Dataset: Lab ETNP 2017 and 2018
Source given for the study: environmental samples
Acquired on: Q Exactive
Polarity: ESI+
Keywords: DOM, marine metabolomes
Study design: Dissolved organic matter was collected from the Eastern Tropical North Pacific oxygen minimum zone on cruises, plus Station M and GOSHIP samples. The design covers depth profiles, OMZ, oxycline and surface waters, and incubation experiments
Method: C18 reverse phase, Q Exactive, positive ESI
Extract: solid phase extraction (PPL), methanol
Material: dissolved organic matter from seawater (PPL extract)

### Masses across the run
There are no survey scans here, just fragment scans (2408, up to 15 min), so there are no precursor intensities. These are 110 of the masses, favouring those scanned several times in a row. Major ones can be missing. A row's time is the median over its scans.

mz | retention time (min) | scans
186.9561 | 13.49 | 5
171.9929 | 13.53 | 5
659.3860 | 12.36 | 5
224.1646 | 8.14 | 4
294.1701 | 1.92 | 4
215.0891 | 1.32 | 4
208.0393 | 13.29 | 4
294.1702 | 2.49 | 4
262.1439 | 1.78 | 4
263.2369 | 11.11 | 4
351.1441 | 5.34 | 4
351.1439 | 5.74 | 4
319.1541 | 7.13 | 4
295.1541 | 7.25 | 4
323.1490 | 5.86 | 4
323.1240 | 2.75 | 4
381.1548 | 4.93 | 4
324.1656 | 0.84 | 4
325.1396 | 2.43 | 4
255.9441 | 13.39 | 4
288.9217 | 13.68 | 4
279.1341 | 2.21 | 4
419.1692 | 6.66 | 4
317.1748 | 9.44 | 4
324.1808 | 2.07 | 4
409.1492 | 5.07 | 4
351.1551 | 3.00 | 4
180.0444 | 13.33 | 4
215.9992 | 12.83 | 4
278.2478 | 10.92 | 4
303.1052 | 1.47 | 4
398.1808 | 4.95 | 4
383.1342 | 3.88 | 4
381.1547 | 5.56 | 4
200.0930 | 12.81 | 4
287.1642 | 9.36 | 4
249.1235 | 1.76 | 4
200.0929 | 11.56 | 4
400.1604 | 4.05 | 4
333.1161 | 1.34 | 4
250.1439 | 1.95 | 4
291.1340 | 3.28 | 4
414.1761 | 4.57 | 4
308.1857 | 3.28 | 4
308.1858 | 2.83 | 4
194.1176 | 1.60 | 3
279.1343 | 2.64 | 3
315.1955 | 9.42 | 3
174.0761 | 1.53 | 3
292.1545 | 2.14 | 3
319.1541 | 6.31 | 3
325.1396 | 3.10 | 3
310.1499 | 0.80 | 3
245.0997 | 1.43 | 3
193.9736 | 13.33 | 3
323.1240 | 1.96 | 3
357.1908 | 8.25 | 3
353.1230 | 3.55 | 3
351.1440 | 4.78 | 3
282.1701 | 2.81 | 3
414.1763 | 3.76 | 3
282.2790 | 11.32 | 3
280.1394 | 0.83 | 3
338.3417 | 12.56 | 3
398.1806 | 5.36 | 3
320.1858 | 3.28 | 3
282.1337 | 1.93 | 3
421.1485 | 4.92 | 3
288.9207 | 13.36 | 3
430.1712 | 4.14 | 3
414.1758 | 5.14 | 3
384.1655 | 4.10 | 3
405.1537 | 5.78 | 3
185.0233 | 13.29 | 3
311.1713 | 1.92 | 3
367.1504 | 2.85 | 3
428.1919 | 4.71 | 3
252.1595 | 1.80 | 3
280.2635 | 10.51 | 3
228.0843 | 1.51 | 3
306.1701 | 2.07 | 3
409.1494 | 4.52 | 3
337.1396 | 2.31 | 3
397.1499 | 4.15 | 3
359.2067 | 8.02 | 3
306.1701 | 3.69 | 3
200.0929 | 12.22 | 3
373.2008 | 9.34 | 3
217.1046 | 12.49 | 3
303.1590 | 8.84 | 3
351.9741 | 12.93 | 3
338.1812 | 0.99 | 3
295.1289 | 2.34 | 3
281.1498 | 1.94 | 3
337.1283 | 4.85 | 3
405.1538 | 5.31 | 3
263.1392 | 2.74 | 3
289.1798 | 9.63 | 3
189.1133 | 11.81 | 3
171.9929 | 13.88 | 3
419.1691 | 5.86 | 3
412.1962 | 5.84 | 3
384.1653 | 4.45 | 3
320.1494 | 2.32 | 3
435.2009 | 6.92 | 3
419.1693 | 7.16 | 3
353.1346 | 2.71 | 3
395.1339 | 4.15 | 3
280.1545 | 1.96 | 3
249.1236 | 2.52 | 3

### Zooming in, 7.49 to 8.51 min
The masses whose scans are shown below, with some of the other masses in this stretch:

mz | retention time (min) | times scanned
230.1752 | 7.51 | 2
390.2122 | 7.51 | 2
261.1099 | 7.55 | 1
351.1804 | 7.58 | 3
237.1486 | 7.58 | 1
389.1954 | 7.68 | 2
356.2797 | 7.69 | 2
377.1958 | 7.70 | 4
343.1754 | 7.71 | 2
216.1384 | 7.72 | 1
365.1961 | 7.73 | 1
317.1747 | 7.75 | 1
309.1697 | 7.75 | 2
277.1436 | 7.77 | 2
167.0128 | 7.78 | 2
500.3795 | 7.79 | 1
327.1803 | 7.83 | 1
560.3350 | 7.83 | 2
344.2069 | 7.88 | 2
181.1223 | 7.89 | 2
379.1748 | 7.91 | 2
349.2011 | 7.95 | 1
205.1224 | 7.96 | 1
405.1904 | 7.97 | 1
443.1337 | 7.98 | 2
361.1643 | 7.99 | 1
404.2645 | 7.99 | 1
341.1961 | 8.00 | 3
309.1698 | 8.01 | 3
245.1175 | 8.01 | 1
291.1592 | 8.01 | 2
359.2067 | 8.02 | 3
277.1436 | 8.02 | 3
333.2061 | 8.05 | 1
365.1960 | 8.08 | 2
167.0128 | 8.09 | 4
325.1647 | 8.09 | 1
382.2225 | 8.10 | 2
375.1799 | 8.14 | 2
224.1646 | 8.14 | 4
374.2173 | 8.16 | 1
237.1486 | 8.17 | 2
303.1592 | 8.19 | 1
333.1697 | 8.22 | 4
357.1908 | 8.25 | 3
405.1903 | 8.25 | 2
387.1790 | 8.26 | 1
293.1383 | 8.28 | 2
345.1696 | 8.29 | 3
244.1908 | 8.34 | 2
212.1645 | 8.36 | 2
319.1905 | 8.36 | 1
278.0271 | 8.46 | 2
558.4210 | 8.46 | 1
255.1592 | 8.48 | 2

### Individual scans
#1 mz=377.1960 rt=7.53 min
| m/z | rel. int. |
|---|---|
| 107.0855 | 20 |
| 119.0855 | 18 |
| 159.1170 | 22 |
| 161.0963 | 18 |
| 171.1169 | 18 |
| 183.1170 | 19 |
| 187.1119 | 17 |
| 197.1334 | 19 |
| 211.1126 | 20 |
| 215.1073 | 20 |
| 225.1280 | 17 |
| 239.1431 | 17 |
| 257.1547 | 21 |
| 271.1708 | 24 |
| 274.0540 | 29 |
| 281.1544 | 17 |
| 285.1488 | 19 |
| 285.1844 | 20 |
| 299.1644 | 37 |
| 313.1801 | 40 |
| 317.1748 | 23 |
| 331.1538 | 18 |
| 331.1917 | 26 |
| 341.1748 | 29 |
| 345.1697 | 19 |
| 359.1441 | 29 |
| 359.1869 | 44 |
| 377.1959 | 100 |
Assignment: Ion C21H29O6+, likely [M+H]+ of C21H28O6; structure open. Estimated probability 0.94.
Assigned peaks: 377.1959 = precursor | 345.1697 = C20H25O5+ (CH4O lost) | 341.1748 = C21H25O4+ (2 H2O lost) | 331.1917 = C20H27O4+ (CH2O2 lost) | 331.1538 = C19H23O5+ (C2H6O lost) | 317.1748 = C19H25O4+ (C2H4O2 lost) | 313.1801 = C20H25O3+ (CH2O2 + H2O lost) | 299.1644 = C19H23O3+ (C2H6O3 lost) | 285.1844 = C19H25O2+ (C2H4O4 lost) | 285.1488 = C18H21O3+ (C3H8O3 lost) | 281.1544 = C19H21O2+ | 257.1547 = C17H21O2+ | 239.1431 = C17H19O+ | 225.1280 = C16H17O+ | 215.1073 = C14H15O2+ | 211.1126 = C15H15O+ | 197.1334 = C15H17+ | 187.1119 = C13H15O+ | 183.1170 = C14H15+ | 171.1169 = C13H15+ | 161.0963 = C11H13O+ | 159.1170 = C12H15+ | 119.0855 = C9H11+ | 107.0855 = C8H11+

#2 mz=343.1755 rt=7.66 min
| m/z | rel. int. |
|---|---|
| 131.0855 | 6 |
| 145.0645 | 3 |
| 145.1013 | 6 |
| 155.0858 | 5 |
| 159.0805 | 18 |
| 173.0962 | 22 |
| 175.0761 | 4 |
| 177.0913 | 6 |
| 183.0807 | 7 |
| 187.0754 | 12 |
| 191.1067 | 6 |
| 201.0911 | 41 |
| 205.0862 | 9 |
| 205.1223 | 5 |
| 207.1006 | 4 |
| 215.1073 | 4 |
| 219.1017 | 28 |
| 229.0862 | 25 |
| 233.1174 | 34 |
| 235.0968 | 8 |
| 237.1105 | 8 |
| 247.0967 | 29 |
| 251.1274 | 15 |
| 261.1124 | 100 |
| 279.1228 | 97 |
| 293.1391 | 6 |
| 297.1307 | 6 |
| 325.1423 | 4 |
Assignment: Ion C17H27O7+, likely [M+H]+ of C17H26O7; structure open. Estimated probability 0.87.
Assigned peaks: 293.1391 = C16H21O5+ | 279.1228 = C15H19O5+ | 261.1124 = C15H17O4+ | 251.1274 = C14H19O4+ (C3H8O3 lost) | 247.0967 = C14H15O4+ | 233.1174 = C14H17O3+ | 229.0862 = C14H13O3+ | 205.1223 = C13H17O2+ | 191.1067 = C12H15O2+ | 187.0754 = C12H11O2+ | 183.0807 = C13H11O+ | 177.0913 = C11H13O2+ | 175.0761 = C11H11O2+ | 173.0962 = C12H13O+ | 159.0805 = C11H11O+ | 155.0858 = C12H11+ | 145.1013 = C11H13+ | 131.0855 = C10H11+

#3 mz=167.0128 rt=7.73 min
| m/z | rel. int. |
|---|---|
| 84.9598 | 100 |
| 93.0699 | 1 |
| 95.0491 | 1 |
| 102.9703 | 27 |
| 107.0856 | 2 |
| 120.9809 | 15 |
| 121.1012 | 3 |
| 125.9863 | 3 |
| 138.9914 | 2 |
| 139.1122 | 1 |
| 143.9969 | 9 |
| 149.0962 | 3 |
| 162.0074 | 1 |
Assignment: Reads as inorganic or metal-containing ion. Estimated probability 0.80.

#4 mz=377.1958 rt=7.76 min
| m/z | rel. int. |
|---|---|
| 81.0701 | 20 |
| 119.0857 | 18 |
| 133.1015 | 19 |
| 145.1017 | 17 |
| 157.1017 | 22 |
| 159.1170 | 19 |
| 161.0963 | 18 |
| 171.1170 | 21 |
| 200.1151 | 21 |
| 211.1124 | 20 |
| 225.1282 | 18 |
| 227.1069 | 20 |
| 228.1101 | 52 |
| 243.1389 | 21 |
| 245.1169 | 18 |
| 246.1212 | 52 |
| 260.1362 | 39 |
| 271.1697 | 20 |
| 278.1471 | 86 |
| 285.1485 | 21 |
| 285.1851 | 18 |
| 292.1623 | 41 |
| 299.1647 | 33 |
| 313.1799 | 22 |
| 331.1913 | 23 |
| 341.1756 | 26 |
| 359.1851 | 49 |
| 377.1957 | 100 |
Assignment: Ion C21H29O6+, likely [M+H]+ of C21H28O6; structure open. Estimated probability 0.83.
Assigned peaks: 377.1957 = precursor | 359.1851 = C21H27O5+ (H2O lost) | 341.1756 = C21H25O4+ (2 H2O lost) | 331.1913 = C20H27O4+ (CH2O2 lost) | 313.1799 = C20H25O3+ (CH2O2 + H2O lost) | 299.1647 = C19H23O3+ (C2H6O3 lost) | 285.1851 = C19H25O2+ (C2H4O4 lost) | 285.1485 = C18H21O3+ (C3H8O3 lost) | 271.1697 = C18H23O2+ | 245.1169 = C15H17O3+ | 243.1389 = C16H19O2+ | 227.1069 = C15H15O2+ | 225.1282 = C16H17O+ | 211.1124 = C15H15O+ | 171.1170 = C13H15+ | 161.0963 = C11H13O+ | 159.1170 = C12H15+ | 157.1017 = C12H13+ | 145.1017 = C11H13+ | 133.1015 = C10H13+ | 119.0857 = C9H11+ | 81.0701 = C6H9+

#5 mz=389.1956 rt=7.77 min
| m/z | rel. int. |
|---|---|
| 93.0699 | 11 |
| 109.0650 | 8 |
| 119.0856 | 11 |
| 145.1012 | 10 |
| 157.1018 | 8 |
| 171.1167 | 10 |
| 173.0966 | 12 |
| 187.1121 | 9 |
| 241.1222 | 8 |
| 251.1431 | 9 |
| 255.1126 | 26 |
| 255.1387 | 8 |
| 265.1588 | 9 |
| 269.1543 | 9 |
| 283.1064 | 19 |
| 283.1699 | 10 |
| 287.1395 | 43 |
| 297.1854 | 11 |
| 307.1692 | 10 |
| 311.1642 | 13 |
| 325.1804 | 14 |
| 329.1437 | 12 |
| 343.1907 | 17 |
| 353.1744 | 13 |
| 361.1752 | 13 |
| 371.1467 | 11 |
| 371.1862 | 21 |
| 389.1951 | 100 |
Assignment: Ion C22H29O6+, likely [M+H]+ of C22H28O6; structure open. Estimated probability 0.74.
Assigned peaks: 389.1951 = precursor | 371.1862 = C22H27O5+ (H2O lost) | 353.1744 = C22H25O4+ (2 H2O lost) | 343.1907 = C21H27O4+ (CH2O2 lost) | 325.1804 = C21H25O3+ (CH2O2 + H2O lost) | 311.1642 = C20H23O3+ (C2H6O3 lost) | 307.1692 = C21H23O2+ | 297.1854 = C20H25O2+ (C2H4O4 lost) | 283.1699 = C19H23O2+ | 269.1543 = C18H21O2+ | 265.1588 = C19H21O+ | 255.1387 = C17H19O2+ | 251.1431 = C18H19O+ | 241.1222 = C16H17O2+ | 187.1121 = C13H15O+ | 173.0966 = C12H13O+ | 171.1167 = C13H15+ | 157.1018 = C12H13+ | 145.1012 = C11H13+ | 119.0856 = C9H11+ | 109.0650 = C7H9O+ | 93.0699 = C7H9+

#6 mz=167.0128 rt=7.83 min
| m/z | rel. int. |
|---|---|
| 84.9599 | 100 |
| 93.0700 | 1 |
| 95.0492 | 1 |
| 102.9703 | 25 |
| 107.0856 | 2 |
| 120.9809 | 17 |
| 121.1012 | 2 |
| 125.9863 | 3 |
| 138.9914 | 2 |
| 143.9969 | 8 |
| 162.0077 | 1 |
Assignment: Reads as inorganic or metal-containing ion. Estimated probability 0.80.

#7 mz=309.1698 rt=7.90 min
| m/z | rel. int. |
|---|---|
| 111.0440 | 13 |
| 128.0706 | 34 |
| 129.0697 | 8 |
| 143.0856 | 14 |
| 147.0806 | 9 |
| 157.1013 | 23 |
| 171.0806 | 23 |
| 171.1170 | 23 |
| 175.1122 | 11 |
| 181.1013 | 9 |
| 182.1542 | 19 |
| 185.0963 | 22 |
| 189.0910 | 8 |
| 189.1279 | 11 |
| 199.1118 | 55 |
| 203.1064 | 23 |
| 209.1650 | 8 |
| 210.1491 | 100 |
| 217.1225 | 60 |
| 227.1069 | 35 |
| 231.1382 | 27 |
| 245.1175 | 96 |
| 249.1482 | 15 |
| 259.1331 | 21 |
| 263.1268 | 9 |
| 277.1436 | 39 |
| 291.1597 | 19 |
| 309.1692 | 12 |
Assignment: Ion formula C17H25O5+; adduct and structure open. Estimated probability 1.00.
Assigned peaks: 309.1692 = precursor | 291.1597 = C17H23O4+ (H2O lost) | 277.1436 = C16H21O4+ (CH4O lost) | 259.1331 = C16H19O3+ | 249.1482 = C15H21O3+ (C2H4O2 lost) | 245.1175 = C15H17O3+ | 231.1382 = C15H19O2+ (C2H6O3 lost) | 227.1069 = C15H15O2+ | 217.1225 = C14H17O2+ (C3H8O3 lost) | 203.1064 = C13H15O2+ | 199.1118 = C14H15O+ | 189.1279 = C13H17O+ | 189.0910 = C12H13O2+ | 181.1013 = C14H13+ | 175.1122 = C12H15O+ | 171.1170 = C13H15+ | 157.1013 = C12H13+ | 147.0806 = C10H11O+ | 143.0856 = C11H11+ | 129.0697 = C10H9+ | 111.0440 = C6H7O2+

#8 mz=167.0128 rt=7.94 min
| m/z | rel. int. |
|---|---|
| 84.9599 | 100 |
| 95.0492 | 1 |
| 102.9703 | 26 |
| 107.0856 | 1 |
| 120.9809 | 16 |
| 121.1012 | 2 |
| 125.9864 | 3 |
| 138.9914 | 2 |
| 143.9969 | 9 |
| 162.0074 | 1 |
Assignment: Reads as inorganic or metal-containing ion. Estimated probability 0.80.

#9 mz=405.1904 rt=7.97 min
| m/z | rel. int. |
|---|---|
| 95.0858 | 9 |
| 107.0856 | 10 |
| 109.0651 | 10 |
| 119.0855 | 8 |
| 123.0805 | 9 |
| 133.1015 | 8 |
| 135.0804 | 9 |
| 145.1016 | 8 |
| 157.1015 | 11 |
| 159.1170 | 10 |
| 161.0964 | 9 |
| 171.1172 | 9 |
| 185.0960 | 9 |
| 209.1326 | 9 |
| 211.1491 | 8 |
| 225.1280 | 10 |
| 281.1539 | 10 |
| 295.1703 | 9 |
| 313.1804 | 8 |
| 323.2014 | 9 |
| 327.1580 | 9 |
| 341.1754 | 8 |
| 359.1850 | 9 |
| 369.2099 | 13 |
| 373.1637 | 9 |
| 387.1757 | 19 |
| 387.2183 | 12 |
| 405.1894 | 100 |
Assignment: Ion C22H29O7+, likely [M+H]+ of C22H28O7; structure open. Estimated probability 0.83.
Assigned peaks: 405.1894 = precursor | 373.1637 = C21H25O6+ (CH4O lost) | 359.1850 = C21H27O5+ (CH2O2 lost) | 341.1754 = C21H25O4+ (CH2O2 + H2O lost) | 313.1804 = C20H25O3+ (C2H4O4 lost) | 295.1703 = C20H23O2+ | 281.1539 = C19H21O2+ | 225.1280 = C16H17O+ | 211.1491 = C16H19+ | 209.1326 = C16H17+ | 185.0960 = C13H13O+ | 171.1172 = C13H15+ | 161.0964 = C11H13O+ | 159.1170 = C12H15+ | 157.1015 = C12H13+ | 145.1016 = C11H13+ | 135.0804 = C9H11O+ | 133.1015 = C10H13+ | 123.0805 = C8H11O+ | 119.0855 = C9H11+ | 109.0651 = C7H9O+ | 107.0856 = C8H11+ | 95.0858 = C7H11+

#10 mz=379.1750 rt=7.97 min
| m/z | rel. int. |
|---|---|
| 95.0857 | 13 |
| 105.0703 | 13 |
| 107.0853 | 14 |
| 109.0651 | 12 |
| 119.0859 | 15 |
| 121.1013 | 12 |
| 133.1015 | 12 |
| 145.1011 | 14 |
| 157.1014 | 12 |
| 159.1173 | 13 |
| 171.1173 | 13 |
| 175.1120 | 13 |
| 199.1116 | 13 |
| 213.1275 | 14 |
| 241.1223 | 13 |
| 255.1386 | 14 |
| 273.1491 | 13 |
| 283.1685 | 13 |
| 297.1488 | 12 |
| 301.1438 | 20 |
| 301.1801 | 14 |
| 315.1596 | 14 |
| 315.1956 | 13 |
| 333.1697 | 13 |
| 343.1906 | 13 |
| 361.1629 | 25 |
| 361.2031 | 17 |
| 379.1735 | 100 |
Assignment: Ion C20H27O7+, likely [M+H]+ of C20H26O7; structure open. Estimated probability 0.83.
Assigned peaks: 379.1735 = precursor | 333.1697 = C19H25O5+ (CH2O2 lost) | 315.1596 = C19H23O4+ (CH2O2 + H2O lost) | 301.1801 = C19H25O3+ (CH2O4 lost) | 301.1438 = C18H21O4+ (C2H6O3 lost) | 297.1488 = C19H21O3+ | 283.1685 = C19H23O2+ (CH4O5 lost) | 273.1491 = C17H21O3+ | 255.1386 = C17H19O2+ | 241.1223 = C16H17O2+ | 213.1275 = C15H17O+ | 199.1116 = C14H15O+ | 175.1120 = C12H15O+ | 171.1173 = C13H15+ | 159.1173 = C12H15+ | 157.1014 = C12H13+ | 145.1011 = C11H13+ | 133.1015 = C10H13+ | 121.1013 = C9H13+ | 119.0859 = C9H11+ | 109.0651 = C7H9O+ | 107.0853 = C8H11+ | 105.0703 = C8H9+ | 95.0857 = C7H11+

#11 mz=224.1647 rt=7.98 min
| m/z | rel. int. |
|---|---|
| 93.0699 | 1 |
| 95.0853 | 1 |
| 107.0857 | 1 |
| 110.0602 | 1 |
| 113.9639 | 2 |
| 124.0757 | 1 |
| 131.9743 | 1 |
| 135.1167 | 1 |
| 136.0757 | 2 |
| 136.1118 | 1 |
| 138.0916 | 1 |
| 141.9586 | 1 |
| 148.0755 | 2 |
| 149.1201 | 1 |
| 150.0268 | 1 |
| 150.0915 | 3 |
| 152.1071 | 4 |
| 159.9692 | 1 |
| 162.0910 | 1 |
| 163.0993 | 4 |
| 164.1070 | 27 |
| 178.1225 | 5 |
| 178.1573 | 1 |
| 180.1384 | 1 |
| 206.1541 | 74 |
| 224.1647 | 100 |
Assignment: Ion C13H22NO2+, likely [M+H]+ of C13H21NO2; structure open. Estimated probability 0.86.
Assigned peaks: 224.1647 = precursor | 206.1541 = C13H20NO+ (H2O lost) | 178.1225 = C11H16NO+ (C2H6O lost) | 164.1070 = C10H14NO+ (C3H8O lost) | 152.1071 = C9H14NO+ (C4H8O lost) | 150.0915 = C9H12NO+ (C4H10O lost)

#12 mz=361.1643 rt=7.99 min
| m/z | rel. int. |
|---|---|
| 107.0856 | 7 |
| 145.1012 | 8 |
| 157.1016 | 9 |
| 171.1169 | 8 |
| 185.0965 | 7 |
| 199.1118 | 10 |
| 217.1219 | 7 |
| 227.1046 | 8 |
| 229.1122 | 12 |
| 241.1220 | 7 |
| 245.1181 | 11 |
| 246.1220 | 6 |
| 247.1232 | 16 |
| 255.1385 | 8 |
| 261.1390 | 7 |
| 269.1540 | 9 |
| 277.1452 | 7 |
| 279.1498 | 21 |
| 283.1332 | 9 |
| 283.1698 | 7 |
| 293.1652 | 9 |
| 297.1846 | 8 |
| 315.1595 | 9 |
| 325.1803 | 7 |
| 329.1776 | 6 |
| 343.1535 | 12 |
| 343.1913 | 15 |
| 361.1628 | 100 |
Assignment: Ion formula C20H25O6+; adduct and structure open. Estimated probability 0.98.
Assigned peaks: 361.1628 = precursor | 343.1535 = C20H23O5+ (H2O lost) | 315.1595 = C19H23O4+ (CH2O2 lost) | 283.1698 = C19H23O2+ (CH2O4 lost) | 283.1332 = C18H19O3+ (C2H6O3 lost) | 269.1540 = C18H21O2+ (C2H4O4 lost) | 255.1385 = C17H19O2+ | 245.1181 = C15H17O3+ | 241.1220 = C16H17O2+ | 217.1219 = C14H17O2+ | 199.1118 = C14H15O+ | 185.0965 = C13H13O+ | 171.1169 = C13H15+ | 157.1016 = C12H13+ | 145.1012 = C11H13+ | 107.0856 = C8H11+

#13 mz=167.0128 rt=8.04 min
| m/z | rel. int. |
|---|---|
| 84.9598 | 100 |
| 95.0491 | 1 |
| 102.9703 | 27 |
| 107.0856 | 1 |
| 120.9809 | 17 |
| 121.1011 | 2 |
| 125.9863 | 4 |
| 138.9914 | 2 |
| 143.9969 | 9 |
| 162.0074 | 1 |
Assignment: Reads as inorganic or metal-containing ion. Estimated probability 0.80.

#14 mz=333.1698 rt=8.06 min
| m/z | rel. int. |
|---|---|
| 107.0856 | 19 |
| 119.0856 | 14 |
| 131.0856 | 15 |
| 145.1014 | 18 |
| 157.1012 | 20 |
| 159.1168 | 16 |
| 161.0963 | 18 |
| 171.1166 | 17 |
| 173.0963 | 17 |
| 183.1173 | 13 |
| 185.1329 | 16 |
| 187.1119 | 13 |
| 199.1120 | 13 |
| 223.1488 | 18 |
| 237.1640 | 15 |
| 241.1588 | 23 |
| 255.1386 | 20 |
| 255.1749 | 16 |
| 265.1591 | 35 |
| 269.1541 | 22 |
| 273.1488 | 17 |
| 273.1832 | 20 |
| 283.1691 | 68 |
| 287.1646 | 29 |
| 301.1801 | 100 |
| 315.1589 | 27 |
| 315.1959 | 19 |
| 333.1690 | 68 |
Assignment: Ion formula C19H25O5+; adduct and structure open. Estimated probability 1.00.
Assigned peaks: 333.1690 = precursor | 315.1589 = C19H23O4+ (H2O lost) | 287.1646 = C18H23O3+ (CH2O2 lost) | 273.1488 = C17H21O3+ (C2H4O2 lost) | 269.1541 = C18H21O2+ (CH2O2 + H2O lost) | 255.1749 = C18H23O+ (CH2O4 lost) | 255.1386 = C17H19O2+ (C2H6O3 lost) | 241.1588 = C17H21O+ (C2H4O4 lost) | 237.1640 = C18H21+ (CH4O5 lost) | 223.1488 = C17H19+ | 199.1120 = C14H15O+ | 187.1119 = C13H15O+ | 185.1329 = C14H17+ | 183.1173 = C14H15+ | 173.0963 = C12H13O+ | 171.1166 = C13H15+ | 161.0963 = C11H13O+ | 159.1168 = C12H15+ | 157.1012 = C12H13+ | 145.1014 = C11H13+ | 131.0856 = C10H11+ | 119.0856 = C9H11+ | 107.0856 = C8H11+

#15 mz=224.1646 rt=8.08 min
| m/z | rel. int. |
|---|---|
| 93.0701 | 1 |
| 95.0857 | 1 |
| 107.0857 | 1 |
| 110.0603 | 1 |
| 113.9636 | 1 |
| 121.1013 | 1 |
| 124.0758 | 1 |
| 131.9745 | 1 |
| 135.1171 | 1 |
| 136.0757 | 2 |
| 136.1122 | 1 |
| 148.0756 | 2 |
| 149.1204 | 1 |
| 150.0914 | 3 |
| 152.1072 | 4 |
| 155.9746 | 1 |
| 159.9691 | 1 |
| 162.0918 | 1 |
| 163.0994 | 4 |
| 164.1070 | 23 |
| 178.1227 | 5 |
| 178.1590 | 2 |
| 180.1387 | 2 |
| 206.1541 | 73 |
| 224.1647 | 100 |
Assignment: Ion C13H22NO2+, likely [M+H]+ of C13H21NO2; structure open. Estimated probability 0.86.
Assigned peaks: 224.1647 = precursor | 206.1541 = C13H20NO+ (H2O lost) | 178.1227 = C11H16NO+ (C2H6O lost) | 164.1070 = C10H14NO+ (C3H8O lost) | 152.1072 = C9H14NO+ (C4H8O lost) | 150.0914 = C9H12NO+ (C4H10O lost)

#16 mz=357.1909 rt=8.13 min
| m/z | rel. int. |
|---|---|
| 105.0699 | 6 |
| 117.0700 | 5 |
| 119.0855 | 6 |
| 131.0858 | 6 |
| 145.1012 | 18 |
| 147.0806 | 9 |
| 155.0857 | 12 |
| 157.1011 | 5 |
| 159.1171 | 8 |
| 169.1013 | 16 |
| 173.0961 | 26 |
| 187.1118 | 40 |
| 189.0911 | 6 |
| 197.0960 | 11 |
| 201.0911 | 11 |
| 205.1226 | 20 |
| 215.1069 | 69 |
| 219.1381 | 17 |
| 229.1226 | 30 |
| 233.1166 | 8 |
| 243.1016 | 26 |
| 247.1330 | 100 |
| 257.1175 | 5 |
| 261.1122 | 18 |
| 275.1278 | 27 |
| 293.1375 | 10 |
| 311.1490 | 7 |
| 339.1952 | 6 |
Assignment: Ion C18H29O7+, likely [M+H]+ of C18H28O7; structure open. Estimated probability 0.84.
Assigned peaks: 311.1490 = C16H23O6+ (C2H6O lost) | 293.1375 = C16H21O5+ | 275.1278 = C16H19O4+ | 261.1122 = C15H17O4+ | 257.1175 = C16H17O3+ | 247.1330 = C15H19O3+ | 243.1016 = C15H15O3+ | 229.1226 = C15H17O2+ | 219.1381 = C14H19O2+ | 205.1226 = C13H17O2+ | 189.0911 = C12H13O2+ | 187.1118 = C13H15O+ | 173.0961 = C12H13O+ | 169.1013 = C13H13+ | 159.1171 = C12H15+ | 157.1011 = C12H13+ | 155.0857 = C12H11+ | 147.0806 = C10H11O+ | 145.1012 = C11H13+ | 131.0858 = C10H11+ | 119.0855 = C9H11+ | 117.0700 = C9H9+ | 105.0699 = C8H9+

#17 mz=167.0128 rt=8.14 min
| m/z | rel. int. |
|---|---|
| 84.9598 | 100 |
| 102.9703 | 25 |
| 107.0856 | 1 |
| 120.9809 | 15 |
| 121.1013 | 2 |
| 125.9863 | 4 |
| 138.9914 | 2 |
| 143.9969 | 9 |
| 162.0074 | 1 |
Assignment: Reads as inorganic or metal-containing ion. Estimated probability 0.80.

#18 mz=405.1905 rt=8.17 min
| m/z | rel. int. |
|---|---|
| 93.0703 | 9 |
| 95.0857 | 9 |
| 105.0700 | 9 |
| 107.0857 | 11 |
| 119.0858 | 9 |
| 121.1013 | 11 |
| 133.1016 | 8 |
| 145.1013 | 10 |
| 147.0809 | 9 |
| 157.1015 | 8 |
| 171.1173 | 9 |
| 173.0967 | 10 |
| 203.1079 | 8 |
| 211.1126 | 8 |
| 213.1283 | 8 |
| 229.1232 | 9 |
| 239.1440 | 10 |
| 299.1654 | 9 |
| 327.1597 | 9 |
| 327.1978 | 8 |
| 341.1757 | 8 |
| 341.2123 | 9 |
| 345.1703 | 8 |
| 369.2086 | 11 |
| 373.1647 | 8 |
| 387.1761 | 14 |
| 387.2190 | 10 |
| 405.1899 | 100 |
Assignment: Ion formula C22H29O7+; adduct and structure open. Estimated probability 0.97.
Assigned peaks: 405.1899 = precursor | 373.1647 = C21H25O6+ (CH4O lost) | 345.1703 = C20H25O5+ (C2H4O2 lost) | 341.1757 = C21H25O4+ (CH2O2 + H2O lost) | 327.1597 = C20H23O4+ (C2H6O3 lost) | 299.1654 = C19H23O3+ | 239.1440 = C17H19O+ | 229.1232 = C15H17O2+ | 213.1283 = C15H17O+ | 211.1126 = C15H15O+ | 173.0967 = C12H13O+ | 171.1173 = C13H15+ | 157.1015 = C12H13+ | 147.0809 = C10H11O+ | 145.1013 = C11H13+ | 133.1016 = C10H13+ | 121.1013 = C9H13+ | 119.0858 = C9H11+ | 107.0857 = C8H11+ | 105.0700 = C8H9+ | 95.0857 = C7H11+ | 93.0703 = C7H9+

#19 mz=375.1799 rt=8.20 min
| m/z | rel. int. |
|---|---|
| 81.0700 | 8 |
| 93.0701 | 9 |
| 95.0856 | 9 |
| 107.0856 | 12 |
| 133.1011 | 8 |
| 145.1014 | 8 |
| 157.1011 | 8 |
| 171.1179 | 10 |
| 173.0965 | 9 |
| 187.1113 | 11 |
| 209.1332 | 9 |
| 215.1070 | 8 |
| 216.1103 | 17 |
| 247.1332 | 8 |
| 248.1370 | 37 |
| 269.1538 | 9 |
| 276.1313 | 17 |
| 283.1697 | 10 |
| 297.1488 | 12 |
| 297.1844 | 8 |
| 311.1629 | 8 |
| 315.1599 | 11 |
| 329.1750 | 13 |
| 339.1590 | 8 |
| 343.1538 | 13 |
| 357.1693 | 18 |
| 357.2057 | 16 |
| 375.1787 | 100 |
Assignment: Best ion formula, uncertain: C21H27O6+. Estimated probability 0.53.
Assigned peaks: 375.1787 = precursor | 357.1693 = C21H25O5+ (H2O lost) | 343.1538 = C20H23O5+ (CH4O lost) | 339.1590 = C21H23O4+ (2 H2O lost) | 329.1750 = C20H25O4+ (CH2O2 lost) | 315.1599 = C19H23O4+ (C2H4O2 lost) | 297.1844 = C20H25O2+ (CH2O4 lost) | 297.1488 = C19H21O3+ (C2H6O3 lost) | 283.1697 = C19H23O2+ (C2H4O4 lost) | 269.1538 = C18H21O2+ | 247.1332 = C15H19O3+ | 215.1070 = C14H15O2+ | 209.1332 = C16H17+ | 187.1113 = C13H15O+ | 173.0965 = C12H13O+ | 171.1179 = C13H15+ | 157.1011 = C12H13+ | 145.1014 = C11H13+ | 133.1011 = C10H13+ | 107.0856 = C8H11+ | 95.0856 = C7H11+ | 93.0701 = C7H9+ | 81.0700 = C6H9+

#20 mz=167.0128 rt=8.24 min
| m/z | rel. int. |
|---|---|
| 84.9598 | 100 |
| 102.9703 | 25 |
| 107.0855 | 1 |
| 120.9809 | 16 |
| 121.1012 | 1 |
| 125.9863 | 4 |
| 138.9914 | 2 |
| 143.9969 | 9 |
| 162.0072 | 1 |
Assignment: Reads as inorganic or metal-containing ion. Estimated probability 0.80.

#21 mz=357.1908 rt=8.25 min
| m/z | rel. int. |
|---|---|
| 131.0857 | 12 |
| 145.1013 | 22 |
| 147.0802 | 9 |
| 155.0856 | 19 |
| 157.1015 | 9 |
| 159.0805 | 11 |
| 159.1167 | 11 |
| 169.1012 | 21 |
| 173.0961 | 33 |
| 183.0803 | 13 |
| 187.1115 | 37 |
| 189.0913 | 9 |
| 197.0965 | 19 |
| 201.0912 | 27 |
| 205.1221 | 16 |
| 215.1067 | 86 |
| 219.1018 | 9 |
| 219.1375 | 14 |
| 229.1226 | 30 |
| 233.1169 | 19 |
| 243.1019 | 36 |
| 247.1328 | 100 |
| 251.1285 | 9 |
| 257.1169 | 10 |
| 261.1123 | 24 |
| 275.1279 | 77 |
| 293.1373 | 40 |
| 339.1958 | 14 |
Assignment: Ion C18H29O7+, likely [M+H]+ of C18H28O7; structure open. Estimated probability 0.86.
Assigned peaks: 275.1279 = C16H19O4+ | 261.1123 = C15H17O4+ | 257.1169 = C16H17O3+ | 251.1285 = C14H19O4+ | 247.1328 = C15H19O3+ | 243.1019 = C15H15O3+ | 229.1226 = C15H17O2+ | 219.1375 = C14H19O2+ | 205.1221 = C13H17O2+ | 189.0913 = C12H13O2+ | 187.1115 = C13H15O+ | 183.0803 = C13H11O+ | 173.0961 = C12H13O+ | 169.1012 = C13H13+ | 159.1167 = C12H15+ | 159.0805 = C11H11O+ | 157.1015 = C12H13+ | 155.0856 = C12H11+ | 147.0802 = C10H11O+ | 145.1013 = C11H13+ | 131.0857 = C10H11+

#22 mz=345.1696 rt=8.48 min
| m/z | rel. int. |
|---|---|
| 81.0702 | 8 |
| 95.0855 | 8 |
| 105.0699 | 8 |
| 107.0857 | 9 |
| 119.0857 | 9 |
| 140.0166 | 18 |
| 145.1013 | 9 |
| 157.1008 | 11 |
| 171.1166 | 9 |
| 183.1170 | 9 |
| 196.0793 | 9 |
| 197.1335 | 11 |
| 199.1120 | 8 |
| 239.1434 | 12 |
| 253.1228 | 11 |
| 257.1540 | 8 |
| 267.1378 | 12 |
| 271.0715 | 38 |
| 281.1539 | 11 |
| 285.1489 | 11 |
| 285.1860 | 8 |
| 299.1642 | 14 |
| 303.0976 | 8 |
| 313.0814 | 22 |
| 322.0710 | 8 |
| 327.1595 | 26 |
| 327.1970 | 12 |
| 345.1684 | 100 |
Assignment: Ion formula C20H25O5+; adduct and structure open. Estimated probability 1.00.
Assigned peaks: 345.1684 = precursor | 327.1595 = C20H23O4+ (H2O lost) | 299.1642 = C19H23O3+ (CH2O2 lost) | 285.1489 = C18H21O3+ (C2H4O2 lost) | 281.1539 = C19H21O2+ (CH2O2 + H2O lost) | 267.1378 = C18H19O2+ (C2H6O3 lost) | 257.1540 = C17H21O2+ (C3H4O3 lost) | 253.1228 = C17H17O2+ (C3H8O3 lost) | 239.1434 = C17H19O+ | 199.1120 = C14H15O+ | 197.1335 = C15H17+ | 183.1170 = C14H15+ | 171.1166 = C13H15+ | 157.1008 = C12H13+ | 145.1013 = C11H13+ | 119.0857 = C9H11+ | 107.0857 = C8H11+ | 105.0699 = C8H9+ | 95.0855 = C7H11+ | 81.0702 = C6H9+

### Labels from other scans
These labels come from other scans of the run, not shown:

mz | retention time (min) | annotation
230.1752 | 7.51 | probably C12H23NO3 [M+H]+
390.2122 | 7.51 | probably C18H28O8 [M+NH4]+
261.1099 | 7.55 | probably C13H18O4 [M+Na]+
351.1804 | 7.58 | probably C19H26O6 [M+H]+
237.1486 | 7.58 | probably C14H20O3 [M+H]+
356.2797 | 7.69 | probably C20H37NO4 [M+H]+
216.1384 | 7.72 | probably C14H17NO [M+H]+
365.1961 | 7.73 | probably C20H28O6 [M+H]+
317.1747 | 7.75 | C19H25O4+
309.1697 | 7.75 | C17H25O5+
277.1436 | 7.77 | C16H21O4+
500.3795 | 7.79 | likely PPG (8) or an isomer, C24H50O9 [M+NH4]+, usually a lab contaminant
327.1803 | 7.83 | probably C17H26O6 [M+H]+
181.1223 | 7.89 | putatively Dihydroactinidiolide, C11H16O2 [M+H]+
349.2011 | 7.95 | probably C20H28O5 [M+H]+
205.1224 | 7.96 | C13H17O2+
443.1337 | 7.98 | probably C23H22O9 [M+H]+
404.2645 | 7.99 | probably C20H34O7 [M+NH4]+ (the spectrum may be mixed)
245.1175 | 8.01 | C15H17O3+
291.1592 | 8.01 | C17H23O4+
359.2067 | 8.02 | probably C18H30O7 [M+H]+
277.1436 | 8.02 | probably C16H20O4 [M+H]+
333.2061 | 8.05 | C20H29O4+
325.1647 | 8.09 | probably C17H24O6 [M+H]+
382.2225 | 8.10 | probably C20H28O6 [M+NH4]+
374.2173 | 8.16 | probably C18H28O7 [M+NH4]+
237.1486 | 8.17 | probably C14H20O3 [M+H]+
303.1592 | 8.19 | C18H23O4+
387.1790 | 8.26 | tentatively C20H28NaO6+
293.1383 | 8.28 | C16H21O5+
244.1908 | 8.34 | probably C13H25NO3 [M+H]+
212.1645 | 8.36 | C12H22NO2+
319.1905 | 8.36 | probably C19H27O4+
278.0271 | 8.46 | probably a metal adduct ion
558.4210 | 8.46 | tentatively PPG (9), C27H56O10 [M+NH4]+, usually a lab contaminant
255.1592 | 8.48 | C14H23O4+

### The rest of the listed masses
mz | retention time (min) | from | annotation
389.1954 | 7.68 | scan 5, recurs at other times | probably C22H28O6 [M+H]+ (perhaps background, or a peak's tail)
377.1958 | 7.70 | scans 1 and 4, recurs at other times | probably C21H28O6 [M+H]+ (perhaps background, or a peak's tail)
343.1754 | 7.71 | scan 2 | probably C17H26O7 [M+H]+
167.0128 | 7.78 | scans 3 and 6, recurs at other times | probably an inorganic or metal-containing ion (perhaps background, or a peak's tail)
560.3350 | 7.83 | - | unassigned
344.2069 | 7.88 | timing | probably [M+NH4]+ of the molecule that gives 327.1803 (C17H26O6)
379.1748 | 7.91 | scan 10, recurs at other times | probably C20H26O7 [M+H]+ (perhaps background, or a peak's tail)
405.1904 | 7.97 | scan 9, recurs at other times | probably C22H28O7 [M+H]+ (perhaps background, or a peak's tail)
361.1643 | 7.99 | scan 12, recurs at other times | C20H25O6+ (perhaps background, or a peak's tail)
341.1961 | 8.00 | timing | probably [M+H-H2O]+ of the molecule that gives 359.2067 (C18H30O7)
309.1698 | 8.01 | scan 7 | C17H25O5+
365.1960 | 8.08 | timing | probably [M+H]+ of the molecule that gives 382.2225 (C20H28O6)
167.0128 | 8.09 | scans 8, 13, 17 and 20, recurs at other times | probably an inorganic or metal-containing ion (perhaps background, or a peak's tail)
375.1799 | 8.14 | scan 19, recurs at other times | tentatively C21H27O6+ (perhaps background, or a peak's tail)
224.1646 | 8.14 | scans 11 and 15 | probably C13H21NO2 [M+H]+
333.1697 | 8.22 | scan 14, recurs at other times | C19H25O5+ (perhaps background, or a peak's tail)
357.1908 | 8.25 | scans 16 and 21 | probably C18H28O7 [M+H]+
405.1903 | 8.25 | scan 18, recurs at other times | C22H29O7+ (perhaps background, or a peak's tail)
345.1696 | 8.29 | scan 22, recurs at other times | C20H25O5+ (perhaps background, or a peak's tail)

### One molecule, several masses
- At 7.83 min, 2 masses probably come from one molecule, C17H26O6: 327.1803 [M+H]+ and 344.2069 [M+NH4]+.
- At 8.02 min, 2 masses probably come from one molecule, C18H30O7: 359.2067 [M+H]+ and 341.1961 [M+H-H2O]+.
- At 8.10 min, 2 masses probably come from one molecule, C20H28O6: 382.2225 [M+NH4]+ and 365.1960 [M+H]+.